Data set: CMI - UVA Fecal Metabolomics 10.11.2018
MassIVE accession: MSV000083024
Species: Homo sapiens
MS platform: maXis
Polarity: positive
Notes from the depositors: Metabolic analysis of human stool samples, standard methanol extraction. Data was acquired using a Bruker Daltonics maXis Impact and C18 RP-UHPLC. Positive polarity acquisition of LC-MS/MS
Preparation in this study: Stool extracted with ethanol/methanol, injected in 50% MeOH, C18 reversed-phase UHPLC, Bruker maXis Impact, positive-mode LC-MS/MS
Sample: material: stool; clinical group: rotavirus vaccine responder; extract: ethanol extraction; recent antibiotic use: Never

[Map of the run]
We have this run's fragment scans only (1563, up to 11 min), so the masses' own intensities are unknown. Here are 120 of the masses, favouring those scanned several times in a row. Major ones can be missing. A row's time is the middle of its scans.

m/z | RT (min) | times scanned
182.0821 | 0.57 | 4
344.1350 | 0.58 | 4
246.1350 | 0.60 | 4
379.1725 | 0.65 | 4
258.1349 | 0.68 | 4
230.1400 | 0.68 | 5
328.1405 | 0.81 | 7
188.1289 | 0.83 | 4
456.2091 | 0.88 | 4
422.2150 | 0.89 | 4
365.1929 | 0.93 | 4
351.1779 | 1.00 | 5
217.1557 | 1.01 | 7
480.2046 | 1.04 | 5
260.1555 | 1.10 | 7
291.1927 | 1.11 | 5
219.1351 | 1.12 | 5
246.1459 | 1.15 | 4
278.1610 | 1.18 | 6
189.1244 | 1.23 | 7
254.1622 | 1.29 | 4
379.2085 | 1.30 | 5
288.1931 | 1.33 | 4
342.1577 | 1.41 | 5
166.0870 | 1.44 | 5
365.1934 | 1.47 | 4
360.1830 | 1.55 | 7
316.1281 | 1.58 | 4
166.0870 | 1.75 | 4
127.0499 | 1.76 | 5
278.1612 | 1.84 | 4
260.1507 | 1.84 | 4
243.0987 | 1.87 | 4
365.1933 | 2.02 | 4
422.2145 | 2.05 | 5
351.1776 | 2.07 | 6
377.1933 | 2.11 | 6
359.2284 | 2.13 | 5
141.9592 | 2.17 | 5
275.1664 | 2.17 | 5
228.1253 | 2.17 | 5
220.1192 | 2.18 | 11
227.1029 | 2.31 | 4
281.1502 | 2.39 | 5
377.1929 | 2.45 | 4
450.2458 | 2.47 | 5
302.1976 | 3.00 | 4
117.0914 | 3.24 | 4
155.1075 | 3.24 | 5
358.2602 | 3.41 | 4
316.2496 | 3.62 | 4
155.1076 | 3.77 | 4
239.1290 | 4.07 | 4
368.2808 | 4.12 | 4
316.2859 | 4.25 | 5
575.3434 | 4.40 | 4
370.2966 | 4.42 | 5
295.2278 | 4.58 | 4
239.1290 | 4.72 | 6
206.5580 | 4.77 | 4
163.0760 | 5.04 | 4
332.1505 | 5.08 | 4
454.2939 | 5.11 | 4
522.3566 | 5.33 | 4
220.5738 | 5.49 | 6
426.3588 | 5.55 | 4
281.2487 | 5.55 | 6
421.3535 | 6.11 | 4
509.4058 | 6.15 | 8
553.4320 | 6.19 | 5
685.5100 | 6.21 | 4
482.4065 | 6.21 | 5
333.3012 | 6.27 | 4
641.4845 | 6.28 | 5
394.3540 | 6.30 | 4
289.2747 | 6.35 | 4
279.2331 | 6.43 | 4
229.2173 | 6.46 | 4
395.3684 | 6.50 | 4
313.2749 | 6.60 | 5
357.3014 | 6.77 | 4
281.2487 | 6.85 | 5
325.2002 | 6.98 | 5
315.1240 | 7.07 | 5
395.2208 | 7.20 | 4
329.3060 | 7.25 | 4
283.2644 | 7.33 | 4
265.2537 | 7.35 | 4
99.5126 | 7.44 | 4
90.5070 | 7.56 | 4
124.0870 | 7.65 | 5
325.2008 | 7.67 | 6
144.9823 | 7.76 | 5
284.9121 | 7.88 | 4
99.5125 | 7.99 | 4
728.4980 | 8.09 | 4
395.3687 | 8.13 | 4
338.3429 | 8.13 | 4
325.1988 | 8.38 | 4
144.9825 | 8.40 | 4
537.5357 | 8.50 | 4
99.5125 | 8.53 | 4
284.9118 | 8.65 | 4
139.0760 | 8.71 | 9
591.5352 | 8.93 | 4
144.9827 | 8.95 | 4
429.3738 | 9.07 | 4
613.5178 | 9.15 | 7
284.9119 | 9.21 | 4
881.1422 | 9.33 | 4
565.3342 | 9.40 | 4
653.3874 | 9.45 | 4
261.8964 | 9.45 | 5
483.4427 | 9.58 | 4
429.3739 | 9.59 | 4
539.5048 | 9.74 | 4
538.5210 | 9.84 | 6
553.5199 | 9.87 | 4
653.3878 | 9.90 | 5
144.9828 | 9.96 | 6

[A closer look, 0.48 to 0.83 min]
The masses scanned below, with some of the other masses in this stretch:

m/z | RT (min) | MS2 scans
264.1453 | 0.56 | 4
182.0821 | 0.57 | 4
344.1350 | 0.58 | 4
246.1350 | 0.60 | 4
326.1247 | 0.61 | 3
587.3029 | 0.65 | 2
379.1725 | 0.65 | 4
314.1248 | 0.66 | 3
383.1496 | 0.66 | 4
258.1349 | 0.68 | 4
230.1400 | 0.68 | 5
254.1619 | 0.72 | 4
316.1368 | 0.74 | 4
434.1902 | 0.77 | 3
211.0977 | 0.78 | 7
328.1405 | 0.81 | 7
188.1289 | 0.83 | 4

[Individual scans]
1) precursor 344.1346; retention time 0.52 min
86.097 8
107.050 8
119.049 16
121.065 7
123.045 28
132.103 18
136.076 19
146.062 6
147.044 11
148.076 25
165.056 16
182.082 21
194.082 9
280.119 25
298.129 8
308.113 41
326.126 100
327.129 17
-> Likely formula C15H21NO8 ([M+H]+, ion C15H22NO8+). Estimated probability 0.98. Likely class: Carboxylic acids and derivatives.
Possible structures for C15H21NO8 [M+H]+ (probability):
N-(1-deoxy-fructopyranos-1-yl)-tyrosine betaine, O=C(O)C(Cc1ccc(O)cc1)NCC1(O)OCC(O)C(O)C1O (0.18)
N-Fructosyl tyrosine, O=C(O)C(Cc1ccc(O)cc1)NCC1(O)OC(CO)C(O)C1O (0.17)
O=C(O)C(Cc1ccc(O)cc1)NCC(=O)C(O)C(O)C(O)CO (0.03)
something else (0.62)
Fragment ions:
86.097 = C5H12N+
107.050 = C7H7O+
119.049 = C8H7O+
121.065 = C8H9O+
123.045 = C7H7O2+
132.103 = C6H14NO2+
136.076 = C8H10NO+
147.044 = C9H7O2+ loss of C6H15NO6
148.076 = C9H10NO+ loss of C6H12O7
165.056 = C9H9O3+ loss of C6H13NO5
182.082 = C9H12NO3+ loss of C6H10O5
194.082 = C10H12NO3+ loss of C5H10O5
280.119 = C14H18NO5+ loss of CH2O2 + H2O
298.129 = C14H20NO6+ loss of CH2O2
308.113 = C15H18NO6+ loss of 2 H2O
326.126 = C15H20NO7+ loss of H2O

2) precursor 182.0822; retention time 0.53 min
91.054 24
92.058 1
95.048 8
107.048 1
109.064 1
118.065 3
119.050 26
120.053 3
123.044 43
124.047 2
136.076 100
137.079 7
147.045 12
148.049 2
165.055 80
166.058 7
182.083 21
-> Ion formula C9H12NO3+; adduct and structure open. Estimated probability 1.00.
Fragment ions:
91.054 = C7H7+ loss of C2H5NO3
119.050 = C8H7O+ loss of CH5NO2
123.044 = C7H7O2+ loss of C2H5NO
136.076 = C8H10NO+ loss of CH2O2
147.045 = C9H7O2+ loss of H2O + NH3
165.055 = C9H9O3+ loss of NH3
182.083 = C9H12NO3+ precursor

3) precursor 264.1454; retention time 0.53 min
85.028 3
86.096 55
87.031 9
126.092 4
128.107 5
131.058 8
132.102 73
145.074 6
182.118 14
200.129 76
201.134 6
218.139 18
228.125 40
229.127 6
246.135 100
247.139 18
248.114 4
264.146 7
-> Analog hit: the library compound | CC(C)(C)C(N)C(=O)OCC(=O)C(O)C(O)C(O)CO | [M+H]+ | delta -30.0106 | -CH2O. Formula C11H21NO6, [M+H]+. The link is tentative.
Fragment ions:
85.028 = C4H5O2+ loss of C7H17NO4
86.096 = C5H12N+ loss of C6H10O6
128.107 = C7H14NO+ loss of C4H8O5
132.102 = C6H14NO2+ loss of C5H8O4
182.118 = C10H16NO2+
200.129 = C10H18NO3+ loss of CH2O2 + H2O
218.139 = C10H20NO4+ loss of CH2O2
228.125 = C11H18NO4+ loss of 2 H2O
246.135 = C11H20NO5+ loss of H2O
264.146 = C11H22NO6+ precursor

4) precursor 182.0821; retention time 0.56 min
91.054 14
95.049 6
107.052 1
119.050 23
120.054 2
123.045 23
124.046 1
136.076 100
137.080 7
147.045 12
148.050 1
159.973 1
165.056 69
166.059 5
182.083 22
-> Putatively Tyrosine (C9H11NO3, [M+H]+): NC(Cc1ccc(O)cc1)C(=O)O. Class: Carboxylic acids and derivatives.
Fragment ions:
91.054 = C7H7+ loss of C2H5NO3
95.049 = C6H7O+ loss of C3H5NO2
119.050 = C8H7O+ loss of CH5NO2
123.045 = C7H7O2+ loss of C2H5NO
136.076 = C8H10NO+ loss of CH2O2
147.045 = C9H7O2+ loss of H2O + NH3
165.056 = C9H9O3+ loss of NH3
182.083 = C9H12NO3+ precursor

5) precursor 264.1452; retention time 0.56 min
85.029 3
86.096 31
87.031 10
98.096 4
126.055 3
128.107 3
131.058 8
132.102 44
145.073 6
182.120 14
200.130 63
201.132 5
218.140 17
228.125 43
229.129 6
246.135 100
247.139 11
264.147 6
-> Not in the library, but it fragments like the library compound (CC(C)CC(NC(C=O)C(O)C(O)C(O)CO)C(=O)O) offset by -30.0106 = -CH2O. So [M+H]+ of C11H21NO6. The scaffold is a hypothesis.
Fragment ions:
85.029 = C4H5O2+ loss of C7H17NO4
86.096 = C5H12N+ loss of C6H10O6
98.096 = C6H12N+ loss of C5H10O6
126.055 = C6H8NO2+
128.107 = C7H14NO+ loss of C4H8O5
132.102 = C6H14NO2+ loss of C5H8O4
200.130 = C10H18NO3+ loss of CH2O2 + H2O
218.140 = C10H20NO4+ loss of CH2O2
228.125 = C11H18NO4+ loss of 2 H2O
246.135 = C11H20NO5+ loss of H2O
264.147 = C11H22NO6+ precursor

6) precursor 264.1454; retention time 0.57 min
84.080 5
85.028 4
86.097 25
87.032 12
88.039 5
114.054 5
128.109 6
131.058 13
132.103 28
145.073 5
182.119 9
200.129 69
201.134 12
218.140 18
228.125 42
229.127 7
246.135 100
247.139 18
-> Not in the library, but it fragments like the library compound (CC(C)CC(NC(C=O)C(O)C(O)C(O)CO)C(=O)O) offset by -30.0106 = -CH2O. So [M+H]+ of C11H21NO6. The link is tentative.
Fragment ions:
86.097 = C5H12N+ loss of C6H10O6
88.039 = C3H6NO2+ loss of C8H16O4
114.054 = C5H8NO2+ loss of C6H14O4
132.103 = C6H14NO2+ loss of C5H8O4
182.119 = C10H16NO2+
200.129 = C10H18NO3+ loss of CH2O2 + H2O
218.140 = C10H20NO4+ loss of CH2O2
228.125 = C11H18NO4+ loss of 2 H2O
246.135 = C11H20NO5+ loss of H2O

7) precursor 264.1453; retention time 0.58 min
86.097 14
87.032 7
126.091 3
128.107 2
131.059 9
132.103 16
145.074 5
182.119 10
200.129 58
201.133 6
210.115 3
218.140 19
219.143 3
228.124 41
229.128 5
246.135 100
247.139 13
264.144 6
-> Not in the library, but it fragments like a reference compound (CC(C)CC(NC(C=O)C(O)C(O)C(O)CO)C(=O)O) offset by -30.0106 = -CH2O. Likely C11H21NO6, observed as [M+H]+. The formula is firmer than the structure.
Fragment ions:
86.097 = C5H12N+ loss of C6H10O6
128.107 = C7H14NO+ loss of C4H8O5
132.103 = C6H14NO2+ loss of C5H8O4
182.119 = C10H16NO2+
200.129 = C10H18NO3+ loss of CH2O2 + H2O
218.140 = C10H20NO4+ loss of CH2O2
228.124 = C11H18NO4+ loss of 2 H2O
246.135 = C11H20NO5+ loss of H2O
264.144 = C11H22NO6+ precursor

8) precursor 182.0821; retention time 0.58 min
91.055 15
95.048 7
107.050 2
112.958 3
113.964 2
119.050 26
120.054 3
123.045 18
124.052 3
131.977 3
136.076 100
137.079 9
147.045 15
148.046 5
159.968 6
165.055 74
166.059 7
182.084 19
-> C9H11NO3, seen as [M+H]+. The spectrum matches Tyrosine, C(c1ccc(O)cc1)C(N)C(=O)O (MSI level 2). Compound class: Organic acids and derivatives / Carboxylic acids and derivatives.
Fragment ions:
91.055 = C7H7+ loss of C2H5NO3
107.050 = C7H7O+ loss of C2H5NO2
119.050 = C8H7O+ loss of CH5NO2
123.045 = C7H7O2+ loss of C2H5NO
136.076 = C8H10NO+ loss of CH2O2
147.045 = C9H7O2+ loss of H2O + NH3
165.055 = C9H9O3+ loss of NH3
182.084 = C9H12NO3+ precursor

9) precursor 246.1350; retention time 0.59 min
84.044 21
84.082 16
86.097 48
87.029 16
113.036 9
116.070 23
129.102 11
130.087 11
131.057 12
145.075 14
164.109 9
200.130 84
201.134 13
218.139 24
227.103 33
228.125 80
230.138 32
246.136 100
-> Comes out with scan 3, and the two masses fit one molecule, C11H21NO6, as [M+H]+ there and [M+H-H2O]+ here. The ion is then C11H20NO5+.
Fragment ions:
84.044 = C4H6NO+ loss of C7H14O4
84.082 = C5H10N+ loss of C6H10O5
86.097 = C5H12N+ loss of C6H8O5
116.070 = C5H10NO2+ loss of C6H10O3
130.087 = C6H12NO2+ loss of C5H8O3
164.109 = C10H14NO+
200.130 = C10H18NO3+ loss of CH2O2
218.139 = C10H20NO4+ loss of CO
228.125 = C11H18NO4+ loss of H2O
246.136 = C11H20NO5+ precursor

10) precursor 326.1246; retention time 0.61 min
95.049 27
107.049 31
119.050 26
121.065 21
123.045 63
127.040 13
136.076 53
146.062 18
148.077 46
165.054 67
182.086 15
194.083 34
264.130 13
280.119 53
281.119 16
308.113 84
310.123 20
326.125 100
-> Elutes with scan 1, and together they fit one molecule, C15H21NO8, as [M+H]+ there and [M+H-H2O]+ here. The ion is then C15H20NO7+.
Fragment ions:
95.049 = C6H7O+
107.049 = C7H7O+
119.050 = C8H7O+
121.065 = C8H9O+
123.045 = C7H7O2+
127.040 = C6H7O3+ loss of C9H13NO4
136.076 = C8H10NO+ loss of C7H10O6
148.077 = C9H10NO+ loss of C6H10O6
165.054 = C9H9O3+ loss of C6H11NO4
194.083 = C10H12NO3+ loss of C5H8O4
280.119 = C14H18NO5+ loss of CH2O2
308.113 = C15H18NO6+ loss of H2O
326.125 = C15H20NO7+ precursor

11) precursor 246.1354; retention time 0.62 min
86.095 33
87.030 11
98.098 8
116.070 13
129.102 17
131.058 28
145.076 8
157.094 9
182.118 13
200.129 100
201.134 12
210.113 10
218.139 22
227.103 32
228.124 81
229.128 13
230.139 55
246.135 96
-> Elutes with scan 3, and the two masses fit one molecule, C11H21NO6, as [M+H]+ there and [M+H-H2O]+ here. The ion is then C11H20NO5+.
Fragment ions:
182.118 = C10H16NO2+ loss of CH2O2 + H2O
200.129 = C10H18NO3+ loss of CH2O2
210.113 = C11H16NO3+ loss of 2 H2O
218.139 = C10H20NO4+ loss of CO
228.124 = C11H18NO4+ loss of H2O
246.135 = C11H20NO5+ precursor

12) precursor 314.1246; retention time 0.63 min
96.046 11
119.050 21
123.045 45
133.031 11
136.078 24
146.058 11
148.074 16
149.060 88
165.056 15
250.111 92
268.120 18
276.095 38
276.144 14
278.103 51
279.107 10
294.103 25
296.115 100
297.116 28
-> Likely formula C14H19NO7 ([M+H]+, ion C14H20NO7+). Estimated probability 0.96. Likely class: Carboxylic acids and derivatives.
Possible structures for C14H19NO7 [M+H]+ (probability):
O=C(O)C(Cc1ccc(O)cc1)NCC1(O)OCC(O)C1O (in silico) (0.13)
O=C(O)C(Cc1ccc(O)cc1)NCC(=O)C(O)C(O)CO (in silico) (0.03)
something else (0.84)
Fragment ions:
119.050 = C8H7O+ loss of C6H13NO6
123.045 = C7H7O2+ loss of C7H13NO5
149.060 = C9H9O2+ loss of C5H11NO5
165.056 = C9H9O3+ loss of C5H11NO4
268.120 = C13H18NO5+ loss of CH2O2
278.103 = C14H16NO5+ loss of 2 H2O
296.115 = C14H18NO6+ loss of H2O

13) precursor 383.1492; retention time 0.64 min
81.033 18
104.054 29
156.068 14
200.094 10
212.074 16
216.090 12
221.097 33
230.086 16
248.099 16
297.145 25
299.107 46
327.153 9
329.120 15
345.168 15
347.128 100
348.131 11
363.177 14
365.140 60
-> Tentative composition C22H23O6+. A better scan would help confirm this. Estimated probability 0.73.
Fragment ions:
81.033 = C5H5O+
221.097 = C16H13O+ loss of C6H10O5
299.107 = C21H15O2+
329.120 = C22H17O3+ loss of 3 H2O
347.128 = C22H19O4+ loss of 2 H2O
365.140 = C22H21O5+ loss of H2O

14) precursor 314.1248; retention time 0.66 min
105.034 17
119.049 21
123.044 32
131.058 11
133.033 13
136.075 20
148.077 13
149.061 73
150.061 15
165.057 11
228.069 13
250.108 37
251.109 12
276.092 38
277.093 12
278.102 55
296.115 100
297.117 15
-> Likely formula C14H19NO7 ([M+H]+, ion C14H20NO7+). Estimated probability 0.96. Likely class: Carboxylic acids and derivatives.
Possible structures for C14H19NO7 [M+H]+ (probability):
O=C(O)C(Cc1ccc(O)cc1)NCC1(O)OCC(O)C1O (in silico) (0.13)
O=C(O)C(Cc1ccc(O)cc1)NCC(=O)C(O)C(O)CO (in silico) (0.03)
something else (0.84)
Fragment ions:
105.034 = C7H5O+
119.049 = C8H7O+ loss of C6H13NO6
123.044 = C7H7O2+ loss of C7H13NO5
136.075 = C8H10NO+ loss of C6H10O6
148.077 = C9H10NO+ loss of C5H10O6
250.108 = C13H16NO4+ loss of CH2O2 + H2O
278.102 = C14H16NO5+ loss of 2 H2O
296.115 = C14H18NO6+ loss of H2O

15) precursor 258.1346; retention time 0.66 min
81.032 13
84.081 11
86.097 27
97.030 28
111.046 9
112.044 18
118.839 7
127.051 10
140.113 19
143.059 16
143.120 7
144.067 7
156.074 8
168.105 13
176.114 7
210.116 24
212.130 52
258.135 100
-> Tentative composition C12H20NO5+.

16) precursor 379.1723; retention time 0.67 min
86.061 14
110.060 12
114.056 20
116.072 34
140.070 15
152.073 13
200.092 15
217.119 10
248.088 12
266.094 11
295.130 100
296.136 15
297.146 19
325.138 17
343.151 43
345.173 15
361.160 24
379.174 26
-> Likely formula C15H26N2O9 ([M+H]+, ion C15H27N2O9+). Estimated probability 0.80.
Fragment ions:
86.061 = C4H8NO+
110.060 = C6H8NO+
114.056 = C5H8NO2+
116.072 = C5H10NO2+
140.070 = C7H10NO2+
200.092 = C9H14NO4+ loss of C6H13NO5
217.119 = C9H17N2O4+ loss of C6H10O5
295.130 = C14H19N2O5+
297.146 = C14H21N2O5+
343.151 = C15H23N2O7+ loss of 2 H2O
361.160 = C15H25N2O8+ loss of H2O
379.174 = C15H27N2O9+ precursor

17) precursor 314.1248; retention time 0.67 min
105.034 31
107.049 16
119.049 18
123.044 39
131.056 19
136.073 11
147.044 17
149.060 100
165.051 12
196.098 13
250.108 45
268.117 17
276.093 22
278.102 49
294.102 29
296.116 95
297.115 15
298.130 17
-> Likely formula C14H19NO7 ([M+H]+, ion C14H20NO7+). Estimated probability 0.96. Likely class: Carboxylic acids and derivatives.
Possible structures for C14H19NO7 [M+H]+ (probability):
O=C(O)C(Cc1ccc(O)cc1)NCC1(O)OCC(O)C1O (in silico) (0.13)
O=C(O)C(Cc1ccc(O)cc1)NCC(=O)C(O)C(O)CO (in silico) (0.03)
something else (0.84)
Fragment ions:
105.034 = C7H5O+
107.049 = C7H7O+
119.049 = C8H7O+ loss of C6H13NO6
123.044 = C7H7O2+ loss of C7H13NO5
147.044 = C9H7O2+ loss of C5H13NO5
149.060 = C9H9O2+ loss of C5H11NO5
196.098 = C10H14NO3+ loss of C4H6O4
250.108 = C13H16NO4+ loss of CH2O2 + H2O
278.102 = C14H16NO5+ loss of 2 H2O

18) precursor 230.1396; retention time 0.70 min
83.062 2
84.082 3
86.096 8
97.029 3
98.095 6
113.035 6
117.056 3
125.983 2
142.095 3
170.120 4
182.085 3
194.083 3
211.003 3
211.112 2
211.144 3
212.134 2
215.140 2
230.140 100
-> Tentative composition C11H20NO4+.

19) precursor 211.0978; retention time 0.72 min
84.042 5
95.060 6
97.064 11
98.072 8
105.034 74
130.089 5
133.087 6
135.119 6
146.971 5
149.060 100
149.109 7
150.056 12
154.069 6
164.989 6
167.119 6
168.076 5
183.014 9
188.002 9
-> Likely formula C11H14O4 ([M+H]+, ion C11H15O4+). Estimated probability 0.92. Likely class: Benzene and substituted derivatives.
Possible structures for C11H14O4 [M+H]+ (probability):
2-(2-Hydroxyethoxy)ethyl benzoate, O=C(OCCOCCO)c1ccccc1 (0.43)
2-(methoxymethoxy)ethyl benzoate, COCOCCOC(=O)c1ccccc1 (0.06)
something else (0.51)
Fragment ions:
97.064 = C6H9O+ loss of C5H6O3
105.034 = C7H5O+ loss of C4H10O3
149.060 = C9H9O2+ loss of C2H6O2

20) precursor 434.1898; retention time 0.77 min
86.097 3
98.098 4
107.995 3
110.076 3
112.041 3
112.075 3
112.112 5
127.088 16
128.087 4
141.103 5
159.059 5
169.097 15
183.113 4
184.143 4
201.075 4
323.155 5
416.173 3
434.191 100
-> Fragments with one fitting formula: 112.112 C7H14N+, 86.097 C5H12N+. Commonly read as 86.097 (leucine or isoleucine immonium), though other structures fit.

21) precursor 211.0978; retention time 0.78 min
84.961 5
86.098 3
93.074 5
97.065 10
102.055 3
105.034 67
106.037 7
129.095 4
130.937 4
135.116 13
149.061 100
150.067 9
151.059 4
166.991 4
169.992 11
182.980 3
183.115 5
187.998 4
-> Likely formula C11H14O4 ([M+H]+, ion C11H15O4+). A better scan would help confirm this. Estimated probability 0.77.
Possible structures for C11H14O4 [M+H]+ (probability):
2-(2-Hydroxyethoxy)ethyl benzoate, O=C(OCCOCCO)c1ccccc1 (0.18)
something else (0.82)
Fragment ions:
97.065 = C6H9O+ loss of C5H6O3
105.034 = C7H5O+ loss of C4H10O3
149.061 = C9H9O2+ loss of C2H6O2

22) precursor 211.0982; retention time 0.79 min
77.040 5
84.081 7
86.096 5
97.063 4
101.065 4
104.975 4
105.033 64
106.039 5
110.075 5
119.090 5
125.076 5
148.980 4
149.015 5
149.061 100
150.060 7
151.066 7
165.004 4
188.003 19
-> Likely formula C11H14O4 ([M+H]+, ion C11H15O4+). Estimated probability 0.70.
Possible structures for C11H14O4 [M+H]+ (probability):
2-(2-Hydroxyethoxy)ethyl benzoate, O=C(OCCOCCO)c1ccccc1 (0.38)
2-(methoxymethoxy)ethyl benzoate, COCOCCOC(=O)c1ccccc1 (0.04)
something else (0.58)
Fragment ions:
105.033 = C7H5O+ loss of C4H10O3
149.061 = C9H9O2+ loss of C2H6O2

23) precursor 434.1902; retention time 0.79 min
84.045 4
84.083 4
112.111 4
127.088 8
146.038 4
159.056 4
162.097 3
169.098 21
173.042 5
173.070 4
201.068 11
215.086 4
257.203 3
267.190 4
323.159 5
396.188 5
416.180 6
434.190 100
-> Losses from the precursor: H2O to 416.180. Fragments with one fitting formula: 127.088 C6H11N2O+, 84.045 C4H6NO+. Commonly read as 84.045 (glutamate or glutamine fragment), though other structures fit. Candidate ion formulas, none certain: C22H26F2N3O4+ 0.16.

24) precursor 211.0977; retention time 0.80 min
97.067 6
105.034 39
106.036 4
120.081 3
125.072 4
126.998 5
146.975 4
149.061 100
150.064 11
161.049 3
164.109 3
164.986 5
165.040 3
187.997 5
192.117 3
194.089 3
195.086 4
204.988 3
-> Likely formula C11H14O4 ([M+H]+, ion C11H15O4+). A better scan would help confirm this. Estimated probability 0.77.
Possible structures for C11H14O4 [M+H]+ (probability):
2-(2-Hydroxyethoxy)ethyl benzoate, O=C(OCCOCCO)c1ccccc1 (0.18)
something else (0.82)
Fragment ions:
105.034 = C7H5O+ loss of C4H10O3
149.061 = C9H9O2+ loss of C2H6O2

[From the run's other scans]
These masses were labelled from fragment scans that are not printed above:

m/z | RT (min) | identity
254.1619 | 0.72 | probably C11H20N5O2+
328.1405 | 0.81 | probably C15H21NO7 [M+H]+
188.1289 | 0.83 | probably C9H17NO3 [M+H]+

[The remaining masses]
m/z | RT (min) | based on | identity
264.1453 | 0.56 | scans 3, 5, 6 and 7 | probably C11H21NO6 [M+H]+
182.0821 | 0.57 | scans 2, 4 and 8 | putatively Tyrosine, C9H11NO3 [M+H]+
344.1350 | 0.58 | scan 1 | probably C15H21NO8 [M+H]+
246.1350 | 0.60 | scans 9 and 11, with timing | probably [M+H-H2O]+ of the molecule that gives 264.1453 (C11H21NO6)
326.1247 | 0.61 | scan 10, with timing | probably [M+H-H2O]+ of the molecule that gives 344.1350 (C15H21NO8)
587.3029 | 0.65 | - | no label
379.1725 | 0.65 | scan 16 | probably C15H26N2O9 [M+H]+
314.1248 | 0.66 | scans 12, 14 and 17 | probably C14H19NO7 [M+H]+
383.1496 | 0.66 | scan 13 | tentatively C22H23O6+
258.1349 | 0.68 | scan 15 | tentatively C12H20NO5+
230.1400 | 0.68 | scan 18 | tentatively C11H20NO4+
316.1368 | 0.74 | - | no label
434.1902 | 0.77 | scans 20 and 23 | no label
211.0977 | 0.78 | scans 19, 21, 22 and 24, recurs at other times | probably C11H14O4 [M+H]+ (perhaps background, or a peak's tail)

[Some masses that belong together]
- At 0.56 min, 2 masses probably come from one molecule, C11H21NO6: 264.1453 [M+H]+ and 246.1350 [M+H-H2O]+.
- At 0.58 min, 2 masses probably come from one molecule, C15H21NO8: 344.1350 [M+H]+ and 326.1247 [M+H-H2O]+.